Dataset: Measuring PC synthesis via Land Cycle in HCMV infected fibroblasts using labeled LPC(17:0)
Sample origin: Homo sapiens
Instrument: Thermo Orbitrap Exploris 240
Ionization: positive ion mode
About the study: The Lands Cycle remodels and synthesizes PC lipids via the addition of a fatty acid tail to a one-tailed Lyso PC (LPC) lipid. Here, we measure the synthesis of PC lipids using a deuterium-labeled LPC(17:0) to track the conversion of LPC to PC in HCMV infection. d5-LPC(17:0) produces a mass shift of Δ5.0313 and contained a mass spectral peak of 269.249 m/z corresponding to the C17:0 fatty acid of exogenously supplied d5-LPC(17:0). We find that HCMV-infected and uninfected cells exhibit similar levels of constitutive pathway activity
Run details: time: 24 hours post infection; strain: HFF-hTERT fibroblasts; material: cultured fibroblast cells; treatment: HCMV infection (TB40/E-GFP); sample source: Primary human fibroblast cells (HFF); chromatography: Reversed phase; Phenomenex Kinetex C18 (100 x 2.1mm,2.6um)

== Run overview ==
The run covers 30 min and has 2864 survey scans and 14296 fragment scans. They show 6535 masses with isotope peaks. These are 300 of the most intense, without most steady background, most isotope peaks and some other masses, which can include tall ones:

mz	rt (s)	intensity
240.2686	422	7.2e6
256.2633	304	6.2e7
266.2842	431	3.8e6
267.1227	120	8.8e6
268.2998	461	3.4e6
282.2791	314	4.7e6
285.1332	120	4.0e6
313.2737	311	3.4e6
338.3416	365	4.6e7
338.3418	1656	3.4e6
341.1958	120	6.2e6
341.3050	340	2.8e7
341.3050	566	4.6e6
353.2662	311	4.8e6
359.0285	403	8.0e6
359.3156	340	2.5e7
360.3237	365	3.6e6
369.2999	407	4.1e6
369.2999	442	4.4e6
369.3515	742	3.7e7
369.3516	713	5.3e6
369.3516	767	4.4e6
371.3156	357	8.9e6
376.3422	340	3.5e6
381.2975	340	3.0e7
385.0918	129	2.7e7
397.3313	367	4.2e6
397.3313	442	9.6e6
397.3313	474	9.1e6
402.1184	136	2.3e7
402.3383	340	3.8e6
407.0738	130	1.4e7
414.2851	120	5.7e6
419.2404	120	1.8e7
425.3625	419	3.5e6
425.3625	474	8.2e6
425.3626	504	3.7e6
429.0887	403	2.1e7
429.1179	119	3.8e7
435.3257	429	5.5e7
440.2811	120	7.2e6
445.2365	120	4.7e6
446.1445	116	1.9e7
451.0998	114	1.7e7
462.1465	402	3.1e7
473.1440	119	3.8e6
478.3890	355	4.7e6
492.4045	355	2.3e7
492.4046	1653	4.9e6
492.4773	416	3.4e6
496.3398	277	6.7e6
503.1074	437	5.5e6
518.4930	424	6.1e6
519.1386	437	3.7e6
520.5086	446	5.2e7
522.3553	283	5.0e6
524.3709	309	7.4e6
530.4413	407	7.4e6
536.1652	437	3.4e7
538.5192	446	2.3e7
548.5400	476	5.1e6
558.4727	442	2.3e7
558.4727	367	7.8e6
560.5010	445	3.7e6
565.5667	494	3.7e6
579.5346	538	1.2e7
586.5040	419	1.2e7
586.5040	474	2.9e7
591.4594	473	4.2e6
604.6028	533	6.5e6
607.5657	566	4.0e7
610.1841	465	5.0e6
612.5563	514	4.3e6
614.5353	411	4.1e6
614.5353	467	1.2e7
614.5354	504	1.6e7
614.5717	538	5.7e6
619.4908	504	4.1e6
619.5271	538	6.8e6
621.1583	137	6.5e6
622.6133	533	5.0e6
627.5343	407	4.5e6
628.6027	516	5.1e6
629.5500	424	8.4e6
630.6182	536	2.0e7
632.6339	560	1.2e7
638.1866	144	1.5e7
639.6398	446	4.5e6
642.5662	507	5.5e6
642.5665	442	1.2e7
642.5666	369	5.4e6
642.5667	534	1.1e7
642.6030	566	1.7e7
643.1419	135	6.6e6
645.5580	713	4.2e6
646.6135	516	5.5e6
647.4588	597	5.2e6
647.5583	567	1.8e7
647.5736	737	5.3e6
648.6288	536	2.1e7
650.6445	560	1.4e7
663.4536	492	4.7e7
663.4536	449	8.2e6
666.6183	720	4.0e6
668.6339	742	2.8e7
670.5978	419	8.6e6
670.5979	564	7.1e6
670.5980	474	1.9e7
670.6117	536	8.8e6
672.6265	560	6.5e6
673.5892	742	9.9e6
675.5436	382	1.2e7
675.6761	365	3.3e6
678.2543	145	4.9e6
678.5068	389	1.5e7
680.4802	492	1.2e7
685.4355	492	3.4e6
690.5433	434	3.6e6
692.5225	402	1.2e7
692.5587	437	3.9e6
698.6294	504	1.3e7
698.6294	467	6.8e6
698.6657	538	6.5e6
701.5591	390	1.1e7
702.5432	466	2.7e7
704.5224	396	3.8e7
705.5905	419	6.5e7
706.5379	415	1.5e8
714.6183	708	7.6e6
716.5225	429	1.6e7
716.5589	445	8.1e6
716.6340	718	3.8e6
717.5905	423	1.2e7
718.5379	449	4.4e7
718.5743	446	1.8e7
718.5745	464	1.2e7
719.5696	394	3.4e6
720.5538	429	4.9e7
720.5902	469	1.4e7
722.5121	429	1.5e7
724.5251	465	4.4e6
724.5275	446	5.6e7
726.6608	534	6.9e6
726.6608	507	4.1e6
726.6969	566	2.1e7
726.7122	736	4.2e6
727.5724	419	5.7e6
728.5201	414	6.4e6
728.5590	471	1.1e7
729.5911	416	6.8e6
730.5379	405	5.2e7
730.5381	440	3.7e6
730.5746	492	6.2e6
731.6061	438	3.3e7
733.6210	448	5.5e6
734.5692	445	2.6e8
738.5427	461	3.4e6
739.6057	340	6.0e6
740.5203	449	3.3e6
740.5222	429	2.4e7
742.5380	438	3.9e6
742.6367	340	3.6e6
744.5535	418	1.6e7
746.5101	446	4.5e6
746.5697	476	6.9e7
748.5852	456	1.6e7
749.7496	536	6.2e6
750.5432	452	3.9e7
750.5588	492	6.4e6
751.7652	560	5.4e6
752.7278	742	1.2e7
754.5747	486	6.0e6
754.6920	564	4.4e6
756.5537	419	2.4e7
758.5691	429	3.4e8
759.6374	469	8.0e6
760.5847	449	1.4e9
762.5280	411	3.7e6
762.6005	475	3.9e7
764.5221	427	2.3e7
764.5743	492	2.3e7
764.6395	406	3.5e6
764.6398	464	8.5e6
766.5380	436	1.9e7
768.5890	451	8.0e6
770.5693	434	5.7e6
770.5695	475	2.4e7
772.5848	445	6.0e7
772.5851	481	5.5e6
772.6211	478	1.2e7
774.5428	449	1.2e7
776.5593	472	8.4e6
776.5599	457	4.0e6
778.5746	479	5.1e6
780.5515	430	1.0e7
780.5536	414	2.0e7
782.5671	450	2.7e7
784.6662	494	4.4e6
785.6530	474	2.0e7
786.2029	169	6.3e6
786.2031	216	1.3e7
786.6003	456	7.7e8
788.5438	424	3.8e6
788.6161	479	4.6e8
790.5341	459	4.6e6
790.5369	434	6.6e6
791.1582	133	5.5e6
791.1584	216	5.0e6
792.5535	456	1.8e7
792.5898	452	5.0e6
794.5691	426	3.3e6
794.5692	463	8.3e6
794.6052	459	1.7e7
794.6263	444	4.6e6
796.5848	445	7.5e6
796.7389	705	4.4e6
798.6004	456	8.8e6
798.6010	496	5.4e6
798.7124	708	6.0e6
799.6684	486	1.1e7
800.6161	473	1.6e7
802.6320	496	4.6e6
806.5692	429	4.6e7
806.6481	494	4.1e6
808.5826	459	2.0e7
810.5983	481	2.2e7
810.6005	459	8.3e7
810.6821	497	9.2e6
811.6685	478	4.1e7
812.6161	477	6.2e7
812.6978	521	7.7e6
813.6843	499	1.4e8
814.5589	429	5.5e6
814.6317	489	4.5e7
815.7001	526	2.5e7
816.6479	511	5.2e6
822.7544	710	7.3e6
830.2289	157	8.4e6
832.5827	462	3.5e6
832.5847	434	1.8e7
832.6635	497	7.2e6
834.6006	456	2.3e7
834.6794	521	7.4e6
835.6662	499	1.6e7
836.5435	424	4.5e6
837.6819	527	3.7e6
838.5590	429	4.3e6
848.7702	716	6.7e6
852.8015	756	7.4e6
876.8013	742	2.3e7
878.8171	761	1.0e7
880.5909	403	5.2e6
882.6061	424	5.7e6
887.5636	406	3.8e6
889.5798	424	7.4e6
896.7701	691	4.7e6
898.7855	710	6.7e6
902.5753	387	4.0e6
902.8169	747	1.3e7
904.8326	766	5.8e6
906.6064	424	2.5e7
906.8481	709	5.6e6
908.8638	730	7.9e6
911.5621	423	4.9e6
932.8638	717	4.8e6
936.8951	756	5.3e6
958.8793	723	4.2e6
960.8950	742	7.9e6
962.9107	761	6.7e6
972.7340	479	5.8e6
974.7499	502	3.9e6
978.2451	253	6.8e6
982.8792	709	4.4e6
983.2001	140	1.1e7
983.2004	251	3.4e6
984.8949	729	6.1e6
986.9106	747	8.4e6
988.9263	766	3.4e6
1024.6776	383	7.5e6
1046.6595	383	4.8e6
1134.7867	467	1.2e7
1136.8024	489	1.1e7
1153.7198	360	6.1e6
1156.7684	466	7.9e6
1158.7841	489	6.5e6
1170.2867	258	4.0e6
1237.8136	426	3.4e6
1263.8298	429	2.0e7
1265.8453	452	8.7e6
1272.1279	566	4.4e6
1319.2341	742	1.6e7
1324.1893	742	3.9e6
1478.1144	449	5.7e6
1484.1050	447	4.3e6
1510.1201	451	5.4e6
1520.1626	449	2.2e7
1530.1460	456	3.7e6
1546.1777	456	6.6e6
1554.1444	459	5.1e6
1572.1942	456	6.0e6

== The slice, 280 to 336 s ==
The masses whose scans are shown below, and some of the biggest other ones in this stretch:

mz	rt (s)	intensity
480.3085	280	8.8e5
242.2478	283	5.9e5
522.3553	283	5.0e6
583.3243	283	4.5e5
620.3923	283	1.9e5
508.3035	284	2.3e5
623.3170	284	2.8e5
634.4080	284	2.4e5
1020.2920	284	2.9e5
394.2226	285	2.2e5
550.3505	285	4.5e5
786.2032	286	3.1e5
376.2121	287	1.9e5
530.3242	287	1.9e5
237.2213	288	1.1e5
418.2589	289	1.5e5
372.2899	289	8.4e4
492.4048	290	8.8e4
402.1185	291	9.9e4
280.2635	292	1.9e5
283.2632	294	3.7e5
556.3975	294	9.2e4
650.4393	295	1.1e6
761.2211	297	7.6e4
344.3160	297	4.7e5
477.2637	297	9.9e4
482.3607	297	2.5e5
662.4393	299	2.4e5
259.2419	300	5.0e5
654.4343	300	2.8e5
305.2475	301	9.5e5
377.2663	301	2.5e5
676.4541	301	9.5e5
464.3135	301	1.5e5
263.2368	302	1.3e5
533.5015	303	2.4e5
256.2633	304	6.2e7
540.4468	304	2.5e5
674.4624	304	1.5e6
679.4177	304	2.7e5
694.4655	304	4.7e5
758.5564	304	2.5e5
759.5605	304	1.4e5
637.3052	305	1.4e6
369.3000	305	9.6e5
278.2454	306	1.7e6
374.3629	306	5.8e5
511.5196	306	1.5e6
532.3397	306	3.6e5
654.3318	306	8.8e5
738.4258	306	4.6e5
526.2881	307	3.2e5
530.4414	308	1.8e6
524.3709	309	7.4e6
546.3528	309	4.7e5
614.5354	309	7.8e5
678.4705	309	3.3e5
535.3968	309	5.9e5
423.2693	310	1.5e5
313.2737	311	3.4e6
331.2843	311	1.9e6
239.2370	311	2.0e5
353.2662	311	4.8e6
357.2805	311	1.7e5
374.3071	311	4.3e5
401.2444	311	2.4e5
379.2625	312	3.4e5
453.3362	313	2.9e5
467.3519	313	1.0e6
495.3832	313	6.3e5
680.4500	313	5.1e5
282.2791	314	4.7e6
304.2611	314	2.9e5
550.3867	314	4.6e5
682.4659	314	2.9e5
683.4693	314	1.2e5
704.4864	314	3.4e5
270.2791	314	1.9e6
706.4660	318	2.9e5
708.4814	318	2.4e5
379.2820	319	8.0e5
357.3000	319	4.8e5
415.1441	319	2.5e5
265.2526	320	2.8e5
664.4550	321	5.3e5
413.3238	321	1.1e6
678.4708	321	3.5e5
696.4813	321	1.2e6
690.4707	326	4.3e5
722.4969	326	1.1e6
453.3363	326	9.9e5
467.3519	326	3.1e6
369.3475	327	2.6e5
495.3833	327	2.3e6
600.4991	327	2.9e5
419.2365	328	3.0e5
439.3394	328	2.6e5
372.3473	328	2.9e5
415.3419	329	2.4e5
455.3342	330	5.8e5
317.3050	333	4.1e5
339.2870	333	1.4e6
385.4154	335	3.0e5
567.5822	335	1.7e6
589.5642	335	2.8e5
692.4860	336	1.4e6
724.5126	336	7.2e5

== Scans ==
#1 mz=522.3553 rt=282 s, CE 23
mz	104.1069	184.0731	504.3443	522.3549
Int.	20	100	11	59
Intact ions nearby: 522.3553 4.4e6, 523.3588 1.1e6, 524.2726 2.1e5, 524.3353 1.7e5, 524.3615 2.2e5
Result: The ion is C26H53NO7P+. Class: Glycerophospholipids.
Peak assignments:
- 522.3549: precursor
- 504.3443: C26H51NO6P+ (H2O lost)
- 184.0731: C5H15NO4P+
- 104.1069: C5H14NO+

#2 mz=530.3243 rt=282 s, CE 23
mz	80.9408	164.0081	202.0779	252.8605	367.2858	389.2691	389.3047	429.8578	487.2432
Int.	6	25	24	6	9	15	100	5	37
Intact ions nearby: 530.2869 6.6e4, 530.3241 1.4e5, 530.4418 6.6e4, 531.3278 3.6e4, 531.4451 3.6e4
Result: lysophosphatidylethanolamine; LPE 22:4; C27H48NO7P; [M+H]+.
Peak assignments:
- 389.3047: C25H41O3+ (C2H8NO4P lost)
- 389.2691: C24H37O4+

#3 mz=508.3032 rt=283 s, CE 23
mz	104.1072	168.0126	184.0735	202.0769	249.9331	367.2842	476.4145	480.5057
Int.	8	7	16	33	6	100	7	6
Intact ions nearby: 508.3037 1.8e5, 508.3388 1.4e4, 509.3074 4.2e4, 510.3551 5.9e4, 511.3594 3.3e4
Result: The ion is C24H47NO8P+. Class: Glycerophospholipids.
Peak assignments:
- 367.2842: C22H39O4+ (C2H8NO4P lost)
- 202.0769: C16H10+•
- 184.0735: C5H15NO4P+
- 104.1072: C5H14NO+

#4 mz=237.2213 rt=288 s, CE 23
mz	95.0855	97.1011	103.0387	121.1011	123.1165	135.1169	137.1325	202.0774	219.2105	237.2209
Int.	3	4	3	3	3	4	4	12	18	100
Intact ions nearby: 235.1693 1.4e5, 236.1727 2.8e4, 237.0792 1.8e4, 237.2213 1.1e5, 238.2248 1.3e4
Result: C16H29O+; most likely C16H28O as [M+H]+. No structure assigned.
Structure candidates for C16H28O [M+H]+, most likely first:
- 0.32 2,4,6,6,8-pentamethyltricyclo[5.3.1.01,5]undecan-8-ol, CC1CC(C)C23CCC(C)(O)C(C2)C(C)(C)C13
- 0.04 Isobornyl cyclohexanol, CC1C2CC(CC2C2CCCC(O)C2)C1(C)C
- 0.64 other
Peak assignments:
- 237.2209: precursor
- 219.2105: C16H27+ (H2O lost)
- 137.1325: C10H17+ (C6H12O lost)
- 135.1169: C10H15+ (C6H14O lost)
- 123.1165: C9H15+ (C7H14O lost)
- 121.1011: C9H13+ (C7H16O lost)
- 97.1011: C7H13+ (C9H16O lost)
- 95.0855: C7H11+ (C9H18O lost)

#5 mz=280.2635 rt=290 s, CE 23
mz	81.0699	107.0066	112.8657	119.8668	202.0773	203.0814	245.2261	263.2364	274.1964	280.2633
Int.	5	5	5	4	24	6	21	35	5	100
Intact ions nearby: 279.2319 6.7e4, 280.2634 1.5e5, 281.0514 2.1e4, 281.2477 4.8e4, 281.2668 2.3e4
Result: The ion is C18H34NO+.
Peak assignments:
- 280.2633: precursor
- 263.2364: C18H31O+ (NH3 lost)
- 245.2261: C18H29+ (H2O + NH3 lost)
- 81.0699: C6H9+ (C12H25NO lost)

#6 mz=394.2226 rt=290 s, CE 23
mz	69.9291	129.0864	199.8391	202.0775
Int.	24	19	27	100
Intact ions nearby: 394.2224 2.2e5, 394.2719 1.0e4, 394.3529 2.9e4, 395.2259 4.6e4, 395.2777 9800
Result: Best ion formula, uncertain: C21H32NO6+. This scan alone may not settle the call.
Structure candidates for C21H28O6 [M+NH4]+, most likely first:
- 0.10 Bisphenol A bis(2,3-dihydroxypropyl) ether, CC(C)(c1ccc(OCC(O)CO)cc1)c1ccc(OCC(O)CO)cc1
- 0.90 other
Peak assignments:
- 202.0775: C16H10+•

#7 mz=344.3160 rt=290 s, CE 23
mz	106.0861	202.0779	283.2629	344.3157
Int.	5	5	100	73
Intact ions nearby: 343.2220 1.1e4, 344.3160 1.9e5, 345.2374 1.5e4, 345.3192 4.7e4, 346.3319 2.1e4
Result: The ion is C20H42NO3+. Class: Fatty Acyls.
Peak assignments:
- 344.3157: precursor
- 283.2629: C18H35O2+ (C2H7NO lost)
- 106.0861: C4H12NO2+

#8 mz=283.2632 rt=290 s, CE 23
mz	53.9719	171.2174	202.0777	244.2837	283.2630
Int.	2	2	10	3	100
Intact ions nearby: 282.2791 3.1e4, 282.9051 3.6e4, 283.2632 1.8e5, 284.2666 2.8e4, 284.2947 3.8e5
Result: Comes out with scan 7, whose fragments include this mass, so it may be a piece formed before the scan. Without that clue: Best ion formula, uncertain: C18H35O2+.

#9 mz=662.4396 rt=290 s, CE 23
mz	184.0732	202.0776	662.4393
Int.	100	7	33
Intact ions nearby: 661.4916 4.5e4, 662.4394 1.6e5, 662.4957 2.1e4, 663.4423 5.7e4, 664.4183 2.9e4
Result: C34H65NO9P+; most likely C34H66NO10P as [M+H-H2O]+. No structure assigned. This scan alone may not settle the call.
Peak assignments:
- 662.4393: precursor
- 184.0732: C5H15NO4P+

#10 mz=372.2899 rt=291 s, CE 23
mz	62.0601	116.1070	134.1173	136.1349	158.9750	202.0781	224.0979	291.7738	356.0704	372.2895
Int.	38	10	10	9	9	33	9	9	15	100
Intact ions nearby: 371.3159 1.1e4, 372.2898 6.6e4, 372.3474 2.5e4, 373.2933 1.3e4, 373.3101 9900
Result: Lipid: NAE 22:6 (C24H37NO2, [M+H]+).
Peak assignments:
- 372.2895: precursor
- 134.1173: C6H16NO2+
- 116.1070: C6H14NO+
- 62.0601: C2H8NO+

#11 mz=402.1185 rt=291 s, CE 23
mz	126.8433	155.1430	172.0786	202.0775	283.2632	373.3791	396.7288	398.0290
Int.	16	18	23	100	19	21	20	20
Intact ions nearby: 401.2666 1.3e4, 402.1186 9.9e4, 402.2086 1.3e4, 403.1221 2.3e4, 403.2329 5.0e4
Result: Tentative formulas, best first: C20H20NO8+, score 0.50. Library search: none.

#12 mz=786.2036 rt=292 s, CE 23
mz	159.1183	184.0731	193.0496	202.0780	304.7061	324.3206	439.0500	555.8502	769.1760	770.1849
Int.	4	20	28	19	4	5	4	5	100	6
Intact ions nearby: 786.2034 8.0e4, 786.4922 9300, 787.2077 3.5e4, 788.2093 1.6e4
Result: [M+NH4]+ of C40H32O16; best candidate, uncertain: O=C1OCCOC(=O)c2ccc(cc2)C(=O)OCCOC(=O)c2ccc(cc2)C(=O)OCCOC(=O)c2ccc(cc2)C(=O)OCCOC(=O)c2ccc1cc2. This scan alone may not settle the call.
Structure candidates for C40H32O16 [M+NH4]+, most likely first:
- 0.67 O=C1OCCOC(=O)c2ccc(cc2)C(=O)OCCOC(=O)c2ccc(cc2)C(=O)OCCOC(=O)c2ccc(cc2)C(=O)OCCOC(=O)c2ccc1cc2
- 0.33 other
Peak assignments:
- 769.1760: C40H33O16+ (NH3 lost)
- 439.0500: C18H15O13+
- 202.0780: C16H10+•
- 193.0496: C10H9O4+

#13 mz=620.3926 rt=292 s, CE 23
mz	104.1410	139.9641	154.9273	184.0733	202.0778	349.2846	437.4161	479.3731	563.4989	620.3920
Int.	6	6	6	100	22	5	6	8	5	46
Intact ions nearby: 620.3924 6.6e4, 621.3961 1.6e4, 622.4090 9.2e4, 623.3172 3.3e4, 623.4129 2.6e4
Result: Best ion formula, uncertain: C31H59NO9P+.
Peak assignments:
- 620.3920: precursor
- 479.3731: C29H51O5+ (C2H8NO4P lost)
- 184.0733: C5H15NO4P+

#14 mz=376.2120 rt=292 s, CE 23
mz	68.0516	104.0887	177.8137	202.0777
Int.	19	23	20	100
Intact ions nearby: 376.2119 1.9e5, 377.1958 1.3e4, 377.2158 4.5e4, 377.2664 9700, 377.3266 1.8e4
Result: Best ion formula, uncertain: C21H30NO5+. This scan alone may not settle the call.
Peak assignments:
- 202.0777: C16H10+•

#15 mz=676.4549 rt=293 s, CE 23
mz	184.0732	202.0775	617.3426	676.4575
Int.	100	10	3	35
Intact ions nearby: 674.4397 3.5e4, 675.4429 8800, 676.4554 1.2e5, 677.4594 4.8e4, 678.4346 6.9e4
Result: Best ion formula, uncertain: C35H67NO9P+. Class: Glycerophospholipids.
Peak assignments:
- 676.4575: precursor
- 184.0732: C5H15NO4P+

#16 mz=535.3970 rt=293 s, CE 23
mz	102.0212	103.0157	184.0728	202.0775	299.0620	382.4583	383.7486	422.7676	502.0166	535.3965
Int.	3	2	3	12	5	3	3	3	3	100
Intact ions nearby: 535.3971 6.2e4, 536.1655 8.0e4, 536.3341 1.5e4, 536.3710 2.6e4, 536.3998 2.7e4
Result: Best ion formula, uncertain: C30H56NaO6+. This scan alone may not settle the call.

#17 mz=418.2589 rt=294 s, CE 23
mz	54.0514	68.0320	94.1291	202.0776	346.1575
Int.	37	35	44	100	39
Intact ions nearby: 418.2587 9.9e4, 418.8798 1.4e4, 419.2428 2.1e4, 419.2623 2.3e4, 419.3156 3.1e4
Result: Best ion formula, uncertain: C24H36NO5+.

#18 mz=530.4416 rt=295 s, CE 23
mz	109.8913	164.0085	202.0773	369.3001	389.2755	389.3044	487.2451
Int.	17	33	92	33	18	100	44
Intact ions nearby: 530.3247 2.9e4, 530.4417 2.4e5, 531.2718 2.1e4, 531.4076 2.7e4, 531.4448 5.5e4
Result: Best ion formula, uncertain: C30H60NO6+. This scan alone may not settle the call. Much of the strong signal is not assigned to this ion.

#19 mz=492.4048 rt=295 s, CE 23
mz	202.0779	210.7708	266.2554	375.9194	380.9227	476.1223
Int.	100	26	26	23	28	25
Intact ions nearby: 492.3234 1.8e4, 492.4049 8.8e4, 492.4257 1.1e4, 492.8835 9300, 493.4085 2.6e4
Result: Best ion formula, uncertain: C30H54NO4+. This scan alone may not settle the call.

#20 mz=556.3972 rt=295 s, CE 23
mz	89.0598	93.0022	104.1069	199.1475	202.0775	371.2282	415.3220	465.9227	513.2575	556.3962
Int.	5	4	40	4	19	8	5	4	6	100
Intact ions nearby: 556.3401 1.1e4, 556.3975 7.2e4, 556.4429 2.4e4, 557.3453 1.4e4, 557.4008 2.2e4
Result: No confident formula. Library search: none.

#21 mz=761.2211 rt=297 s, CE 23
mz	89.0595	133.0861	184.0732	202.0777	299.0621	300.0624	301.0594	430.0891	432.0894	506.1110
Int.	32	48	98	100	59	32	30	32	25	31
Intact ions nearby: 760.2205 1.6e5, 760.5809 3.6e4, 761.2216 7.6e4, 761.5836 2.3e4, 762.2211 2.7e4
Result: No confident formula. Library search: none.

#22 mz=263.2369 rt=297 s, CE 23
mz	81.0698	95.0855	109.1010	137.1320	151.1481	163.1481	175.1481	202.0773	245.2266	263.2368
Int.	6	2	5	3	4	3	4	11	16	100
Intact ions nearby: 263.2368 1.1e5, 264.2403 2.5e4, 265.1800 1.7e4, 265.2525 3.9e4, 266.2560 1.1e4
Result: C18H31O+; most likely C18H30O as [M+H]+. No structure assigned.
Structure candidates for C18H30O [M+H]+, most likely first:
- 0.19 CC12CCCC(O)(C1)C1CC3(CCCCC3)C1CC2
- 0.06 CC12CCCC1C1CCC3(O)CCCCC3C1CC2
- 0.05 CC12CCCC1C1CCC3CC(O)CC3(C)C1CC2
- 0.70 other
Peak assignments:
- 263.2368: precursor
- 245.2266: C18H29+ (H2O lost)
- 175.1481: C13H19+ (C5H12O lost)
- 163.1481: C12H19+ (C6H12O lost)
- 151.1481: C11H19+ (C7H12O lost)
- 137.1320: C10H17+ (C8H14O lost)
- 109.1010: C8H13+ (C10H18O lost)
- 95.0855: C7H11+ (C11H20O lost)
- 81.0698: C6H9+ (C12H22O lost)

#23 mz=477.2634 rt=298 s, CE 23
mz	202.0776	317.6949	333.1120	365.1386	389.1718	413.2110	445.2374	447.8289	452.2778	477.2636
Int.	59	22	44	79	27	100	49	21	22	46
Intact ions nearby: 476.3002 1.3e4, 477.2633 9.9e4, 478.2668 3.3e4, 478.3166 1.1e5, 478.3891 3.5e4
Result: Best ion formula, uncertain: C30H37O5+.
Structure candidates for C30H36O5 [M+H]+, most likely first:
- 0.12 CC(C)=CCc1cc(C2CC(=O)c3c(O)c(CC=C(C)C)c(O)c(CC=C(C)C)c3O2)ccc1O
- 0.88 other
Peak assignments:
- 477.2636: precursor
- 445.2374: C29H33O4+ (CH4O lost)
- 413.2110: C28H29O3+
- 365.1386: C22H21O5+ (C8H16 lost)
- 333.1120: C21H17O4+ (C9H20O lost)
- 202.0776: C16H10+•

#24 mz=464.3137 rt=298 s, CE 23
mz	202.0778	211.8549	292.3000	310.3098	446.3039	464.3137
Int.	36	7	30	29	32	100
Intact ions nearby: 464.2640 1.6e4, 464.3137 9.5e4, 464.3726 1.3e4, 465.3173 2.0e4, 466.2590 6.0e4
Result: The ion is C23H47NO6P+. Class: Glycerophospholipids.
Peak assignments:
- 464.3137: precursor
- 446.3039: C23H45NO5P+ (H2O lost)
- 310.3098: C20H40NO+ (C3H7O5P lost)
- 292.3000: C20H38N+ (C3H9O6P lost)

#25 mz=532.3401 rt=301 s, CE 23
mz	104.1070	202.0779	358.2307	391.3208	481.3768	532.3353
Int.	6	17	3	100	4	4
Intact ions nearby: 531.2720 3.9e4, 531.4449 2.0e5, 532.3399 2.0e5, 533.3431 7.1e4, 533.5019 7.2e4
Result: Lipid: LPE 22:3 (C27H50NO7P, [M+H]+).
Peak assignments:
- 532.3353: precursor
- 391.3208: C25H43O3+ (C2H8NO4P lost)

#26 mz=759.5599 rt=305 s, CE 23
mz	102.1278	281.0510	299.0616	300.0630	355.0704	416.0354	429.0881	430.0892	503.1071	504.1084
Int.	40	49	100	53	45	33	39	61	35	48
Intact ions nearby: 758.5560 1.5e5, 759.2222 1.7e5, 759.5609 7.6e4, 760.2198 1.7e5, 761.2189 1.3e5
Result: No confident formula. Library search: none. The spectrum may be mixed.

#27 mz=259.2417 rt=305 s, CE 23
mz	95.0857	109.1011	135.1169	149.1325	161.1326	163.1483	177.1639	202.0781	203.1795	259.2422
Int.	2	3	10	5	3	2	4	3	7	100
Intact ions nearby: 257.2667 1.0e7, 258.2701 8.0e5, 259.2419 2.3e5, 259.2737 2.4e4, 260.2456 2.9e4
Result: The ion is C19H31+.
Peak assignments:
- 259.2422: precursor
- 203.1795: C15H23+ (C4H8 lost)
- 177.1639: C13H21+ (C6H10 lost)
- 163.1483: C12H19+ (C7H12 lost)
- 161.1326: C12H17+ (C7H14 lost)
- 149.1325: C11H17+ (C8H14 lost)
- 135.1169: C10H15+ (C9H16 lost)
- 109.1011: C8H13+ (C11H18 lost)
- 95.0857: C7H11+ (C12H20 lost)

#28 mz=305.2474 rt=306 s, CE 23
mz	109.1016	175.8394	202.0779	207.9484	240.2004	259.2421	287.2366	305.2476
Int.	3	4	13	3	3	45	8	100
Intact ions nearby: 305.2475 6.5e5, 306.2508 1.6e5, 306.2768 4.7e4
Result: C20H33O2+; most likely C20H32O2 as [M+H]+. No structure assigned.
Structure candidates for C20H32O2 [M+H]+, most likely first:
- 0.21 8-Abietenic acid, CC(C)C1CCC2=C(CCC3C(C)(C(=O)O)CCCC23C)C1
- 0.09 Dihydroisopimaric acid, CCC1(C)CCC2C(=CCC3C(C)(C(=O)O)CCCC23C)C1
- 0.70 other
Peak assignments:
- 305.2476: precursor
- 287.2366: C20H31O+ (H2O lost)
- 259.2421: C19H31+ (CH2O2 lost)
- 109.1016: C8H13+ (C12H20O2 lost)

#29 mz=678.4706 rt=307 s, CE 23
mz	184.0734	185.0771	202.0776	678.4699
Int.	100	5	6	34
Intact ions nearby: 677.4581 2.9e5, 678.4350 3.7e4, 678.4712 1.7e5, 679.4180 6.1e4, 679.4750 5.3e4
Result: Likely the lipid PC 27:1;O (C35H68NO9P, [M+H]+).
Peak assignments:
- 678.4699: precursor
- 184.0734: C5H15NO4P+

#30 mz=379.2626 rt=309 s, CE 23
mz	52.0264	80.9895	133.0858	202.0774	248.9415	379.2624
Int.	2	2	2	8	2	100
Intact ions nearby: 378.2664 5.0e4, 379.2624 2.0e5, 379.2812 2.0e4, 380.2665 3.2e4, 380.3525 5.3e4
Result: Tentative formulas, best first: C26H35O2+, score 0.26. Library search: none.

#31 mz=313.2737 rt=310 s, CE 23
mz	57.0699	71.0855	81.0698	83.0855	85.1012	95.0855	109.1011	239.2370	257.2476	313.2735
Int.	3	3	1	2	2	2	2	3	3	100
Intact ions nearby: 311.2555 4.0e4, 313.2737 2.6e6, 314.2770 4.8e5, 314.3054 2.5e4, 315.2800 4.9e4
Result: The ion is C19H37O3+. Class: Glycerolipids. May be an in-source fragment.
Peak assignments:
- 313.2735: precursor
- 257.2476: C16H33O2+ (C3H4O lost)
- 239.2370: C16H31O+ (C3H6O2 lost)
- 109.1011: C8H13+
- 95.0855: C7H11+
- 85.1012: C6H13+
- 83.0855: C6H11+
- 81.0698: C6H9+
- 71.0855: C5H11+
- 57.0699: C4H9+

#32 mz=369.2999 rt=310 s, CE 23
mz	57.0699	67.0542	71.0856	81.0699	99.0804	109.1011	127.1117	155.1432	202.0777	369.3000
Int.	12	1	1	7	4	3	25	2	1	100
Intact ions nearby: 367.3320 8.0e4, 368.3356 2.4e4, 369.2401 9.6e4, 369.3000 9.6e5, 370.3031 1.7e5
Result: Best ion formula, uncertain: C22H41O4+.
Peak assignments:
- 369.3000: precursor
- 155.1432: C10H19O+
- 127.1117: C8H15O+
- 109.1011: C8H13+
- 99.0804: C6H11O+
- 81.0699: C6H9+
- 71.0856: C5H11+
- 67.0542: C5H7+
- 57.0699: C4H9+

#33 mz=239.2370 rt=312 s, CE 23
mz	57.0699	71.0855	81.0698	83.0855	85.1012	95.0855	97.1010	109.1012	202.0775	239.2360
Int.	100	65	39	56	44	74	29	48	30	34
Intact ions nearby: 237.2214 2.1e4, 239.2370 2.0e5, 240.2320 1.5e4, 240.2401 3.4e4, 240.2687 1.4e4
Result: Comes out with scan 31, whose fragments include this mass, so it may be a piece formed before the scan. Going by this scan only: The ion is C16H31O+. Class: Fatty Acyls.
Peak assignments:
- 239.2360: precursor
- 109.1012: C8H13+ (C8H18O lost)
- 97.1010: C7H13+ (C9H18O lost)
- 95.0855: C7H11+ (C9H20O lost)
- 85.1012: C6H13+ (C10H18O lost)
- 83.0855: C6H11+ (C10H20O lost)
- 81.0698: C6H9+ (C10H22O lost)
- 71.0855: C5H11+ (C11H20O lost)
- 57.0699: C4H9+ (C12H22O lost)

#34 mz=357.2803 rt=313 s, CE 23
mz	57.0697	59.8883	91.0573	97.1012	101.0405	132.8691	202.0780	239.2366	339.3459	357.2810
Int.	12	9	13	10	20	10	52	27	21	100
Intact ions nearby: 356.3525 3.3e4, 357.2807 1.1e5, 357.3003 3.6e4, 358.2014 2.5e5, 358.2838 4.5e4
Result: No confident formula. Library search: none.

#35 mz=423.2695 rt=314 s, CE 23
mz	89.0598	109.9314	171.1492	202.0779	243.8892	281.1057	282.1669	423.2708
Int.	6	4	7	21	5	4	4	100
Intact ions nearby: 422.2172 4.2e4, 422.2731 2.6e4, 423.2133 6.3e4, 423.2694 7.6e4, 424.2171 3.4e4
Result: No confident formula. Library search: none. The spectrum may be mixed.

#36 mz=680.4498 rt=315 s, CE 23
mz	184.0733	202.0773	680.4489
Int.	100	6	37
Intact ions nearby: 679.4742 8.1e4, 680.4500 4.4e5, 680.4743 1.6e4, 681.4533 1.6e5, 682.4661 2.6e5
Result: Likely the lipid PS 28:0 (C34H66NO10P, [M+H]+).
Peak assignments:
- 680.4489: precursor
- 184.0733: C5H15NO4P+

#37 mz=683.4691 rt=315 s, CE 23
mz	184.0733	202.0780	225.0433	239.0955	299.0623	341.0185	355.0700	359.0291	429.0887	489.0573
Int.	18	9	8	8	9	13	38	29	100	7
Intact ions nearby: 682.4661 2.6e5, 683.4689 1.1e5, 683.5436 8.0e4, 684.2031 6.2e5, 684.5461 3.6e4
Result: Likely siloxane background ion.

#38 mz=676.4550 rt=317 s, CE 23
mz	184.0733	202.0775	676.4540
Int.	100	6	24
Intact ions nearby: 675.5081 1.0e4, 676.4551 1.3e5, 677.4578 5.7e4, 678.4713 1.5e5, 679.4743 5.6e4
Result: Best ion formula, uncertain: C35H67NO9P+.
Peak assignments:
- 676.4540: precursor
- 184.0733: C5H15NO4P+

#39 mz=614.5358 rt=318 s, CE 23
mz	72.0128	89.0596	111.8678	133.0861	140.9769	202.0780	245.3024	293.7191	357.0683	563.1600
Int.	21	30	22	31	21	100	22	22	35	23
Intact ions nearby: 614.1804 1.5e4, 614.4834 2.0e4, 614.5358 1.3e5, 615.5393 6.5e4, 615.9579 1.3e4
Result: The ion is C36H72NO6+. This scan alone may not settle the call. Much of the strong signal is not assigned to this ion.

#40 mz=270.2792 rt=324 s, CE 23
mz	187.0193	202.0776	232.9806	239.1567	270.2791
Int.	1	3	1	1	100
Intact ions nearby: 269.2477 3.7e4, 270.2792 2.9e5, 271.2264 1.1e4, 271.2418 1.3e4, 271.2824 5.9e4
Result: Best ion formula, uncertain: C17H36NO+. This scan alone may not settle the call.

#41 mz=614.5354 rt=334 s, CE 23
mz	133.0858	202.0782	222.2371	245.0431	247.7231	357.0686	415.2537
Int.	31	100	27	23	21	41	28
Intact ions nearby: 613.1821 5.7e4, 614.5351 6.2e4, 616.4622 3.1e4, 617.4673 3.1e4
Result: The ion is C36H72NO6+. This scan alone may not settle the call.

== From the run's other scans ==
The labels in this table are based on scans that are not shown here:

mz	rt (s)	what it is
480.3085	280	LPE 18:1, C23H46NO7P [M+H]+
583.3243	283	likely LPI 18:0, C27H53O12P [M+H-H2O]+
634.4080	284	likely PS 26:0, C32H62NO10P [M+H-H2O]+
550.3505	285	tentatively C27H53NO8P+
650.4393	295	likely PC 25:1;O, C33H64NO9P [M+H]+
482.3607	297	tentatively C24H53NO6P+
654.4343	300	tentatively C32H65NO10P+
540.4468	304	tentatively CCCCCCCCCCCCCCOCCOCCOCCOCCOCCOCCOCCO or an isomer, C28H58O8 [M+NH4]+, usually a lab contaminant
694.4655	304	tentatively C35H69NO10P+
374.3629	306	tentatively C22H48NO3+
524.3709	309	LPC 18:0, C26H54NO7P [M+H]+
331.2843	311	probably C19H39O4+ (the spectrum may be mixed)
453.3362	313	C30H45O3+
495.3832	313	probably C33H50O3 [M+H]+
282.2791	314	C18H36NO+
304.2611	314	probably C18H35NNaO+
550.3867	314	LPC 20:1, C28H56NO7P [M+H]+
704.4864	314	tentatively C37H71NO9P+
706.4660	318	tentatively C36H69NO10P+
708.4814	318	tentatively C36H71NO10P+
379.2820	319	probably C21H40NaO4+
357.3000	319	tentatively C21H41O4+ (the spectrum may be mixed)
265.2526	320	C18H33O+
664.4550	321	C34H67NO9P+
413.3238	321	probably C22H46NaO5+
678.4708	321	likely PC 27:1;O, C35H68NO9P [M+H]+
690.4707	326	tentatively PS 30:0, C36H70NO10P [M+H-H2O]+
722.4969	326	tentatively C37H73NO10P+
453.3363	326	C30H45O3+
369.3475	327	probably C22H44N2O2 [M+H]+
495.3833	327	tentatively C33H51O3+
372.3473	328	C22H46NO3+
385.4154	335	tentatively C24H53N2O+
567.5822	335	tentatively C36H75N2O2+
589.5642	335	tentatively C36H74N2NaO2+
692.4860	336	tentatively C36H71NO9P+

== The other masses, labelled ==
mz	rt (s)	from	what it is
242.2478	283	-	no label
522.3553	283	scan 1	C26H53NO7P+
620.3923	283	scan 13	tentatively C31H59NO9P+
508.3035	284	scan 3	C24H47NO8P+
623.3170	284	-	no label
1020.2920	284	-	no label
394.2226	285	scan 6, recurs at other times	tentatively C21H32NO6+ (perhaps background, or a peak's tail)
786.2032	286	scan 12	tentatively O=C1OCCOC(=O)c2ccc(cc2)C(=O)OCCOC(=O)c2ccc(cc2)C(=O)OCCOC(=O)c2ccc(cc2)C(=O)OCCOC(=O)c2ccc1cc2, C40H32O16 [M+NH4]+, usually a lab contaminant
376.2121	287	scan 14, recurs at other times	tentatively C21H30NO5+ (perhaps background, or a peak's tail)
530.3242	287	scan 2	LPE 22:4, C27H48NO7P [M+H]+
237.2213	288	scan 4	probably C16H28O [M+H]+
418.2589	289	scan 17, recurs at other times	tentatively C24H36NO5+ (perhaps background, or a peak's tail)
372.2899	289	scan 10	NAE 22:6, C24H37NO2 [M+H]+
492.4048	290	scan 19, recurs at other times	tentatively C30H54NO4+ (perhaps background, or a peak's tail)
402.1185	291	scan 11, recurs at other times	no label (perhaps background, or a peak's tail)
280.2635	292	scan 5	C18H34NO+
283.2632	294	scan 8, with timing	C18H35O2+, probably an in-source fragment of the molecule that gives 344.3160 (C20H42NO3+)
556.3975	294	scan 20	no label
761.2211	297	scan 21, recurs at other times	no label (perhaps background, or a peak's tail)
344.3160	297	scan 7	C20H42NO3+
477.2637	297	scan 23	tentatively C30H37O5+
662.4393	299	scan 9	probably C34H66NO10P [M+H-H2O]+
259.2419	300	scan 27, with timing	C19H31+, probably an in-source fragment of the molecule that gives 305.2475 (C20H32O2)
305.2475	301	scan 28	probably C20H32O2 [M+H]+
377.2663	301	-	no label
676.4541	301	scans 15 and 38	tentatively C35H67NO9P+
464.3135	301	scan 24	C23H47NO6P+
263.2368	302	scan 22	probably C18H30O [M+H]+
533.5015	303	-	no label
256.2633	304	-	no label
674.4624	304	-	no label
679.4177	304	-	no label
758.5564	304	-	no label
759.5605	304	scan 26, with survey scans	probably an isotope peak of 758.5564
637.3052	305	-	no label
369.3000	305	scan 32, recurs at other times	tentatively C22H41O4+ (perhaps background, or a peak's tail)
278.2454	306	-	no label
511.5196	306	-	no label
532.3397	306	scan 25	LPE 22:3, C27H50NO7P [M+H]+
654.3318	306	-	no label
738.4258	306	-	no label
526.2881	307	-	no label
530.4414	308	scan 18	tentatively C30H60NO6+ (the spectrum may be mixed)
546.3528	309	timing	probably [M+Na]+ of the molecule that gives 524.3709 (LPC 18:0)
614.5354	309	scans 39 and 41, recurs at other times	probably C36H72NO6+ (the spectrum may be mixed) (perhaps background, or a peak's tail)
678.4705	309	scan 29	likely PC 27:1;O, C35H68NO9P [M+H]+
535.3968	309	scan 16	tentatively C30H56NaO6+
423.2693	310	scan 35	no label
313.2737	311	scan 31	C19H37O3+
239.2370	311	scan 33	C16H31O+
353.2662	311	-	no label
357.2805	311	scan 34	no label
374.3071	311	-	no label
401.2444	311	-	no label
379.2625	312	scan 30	no label
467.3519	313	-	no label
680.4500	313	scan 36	likely PS 28:0, C34H66NO10P [M+H]+
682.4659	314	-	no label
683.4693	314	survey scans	probably an isotope peak of 682.4659
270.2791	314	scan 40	tentatively C17H36NO+
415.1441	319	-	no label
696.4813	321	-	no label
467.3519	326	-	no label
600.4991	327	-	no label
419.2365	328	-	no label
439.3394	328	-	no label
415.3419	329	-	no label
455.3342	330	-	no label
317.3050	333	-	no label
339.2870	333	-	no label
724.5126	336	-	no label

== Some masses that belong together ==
- At 301 s, 2 masses probably come from one molecule, C20H32O2: 305.2475 [M+H]+ and 259.2419 fragment.
- At 309 s, 2 masses probably come from one molecule, LPC 18:0 (C26H54NO7P): 524.3709 [M+H]+ and 546.3528 [M+Na]+.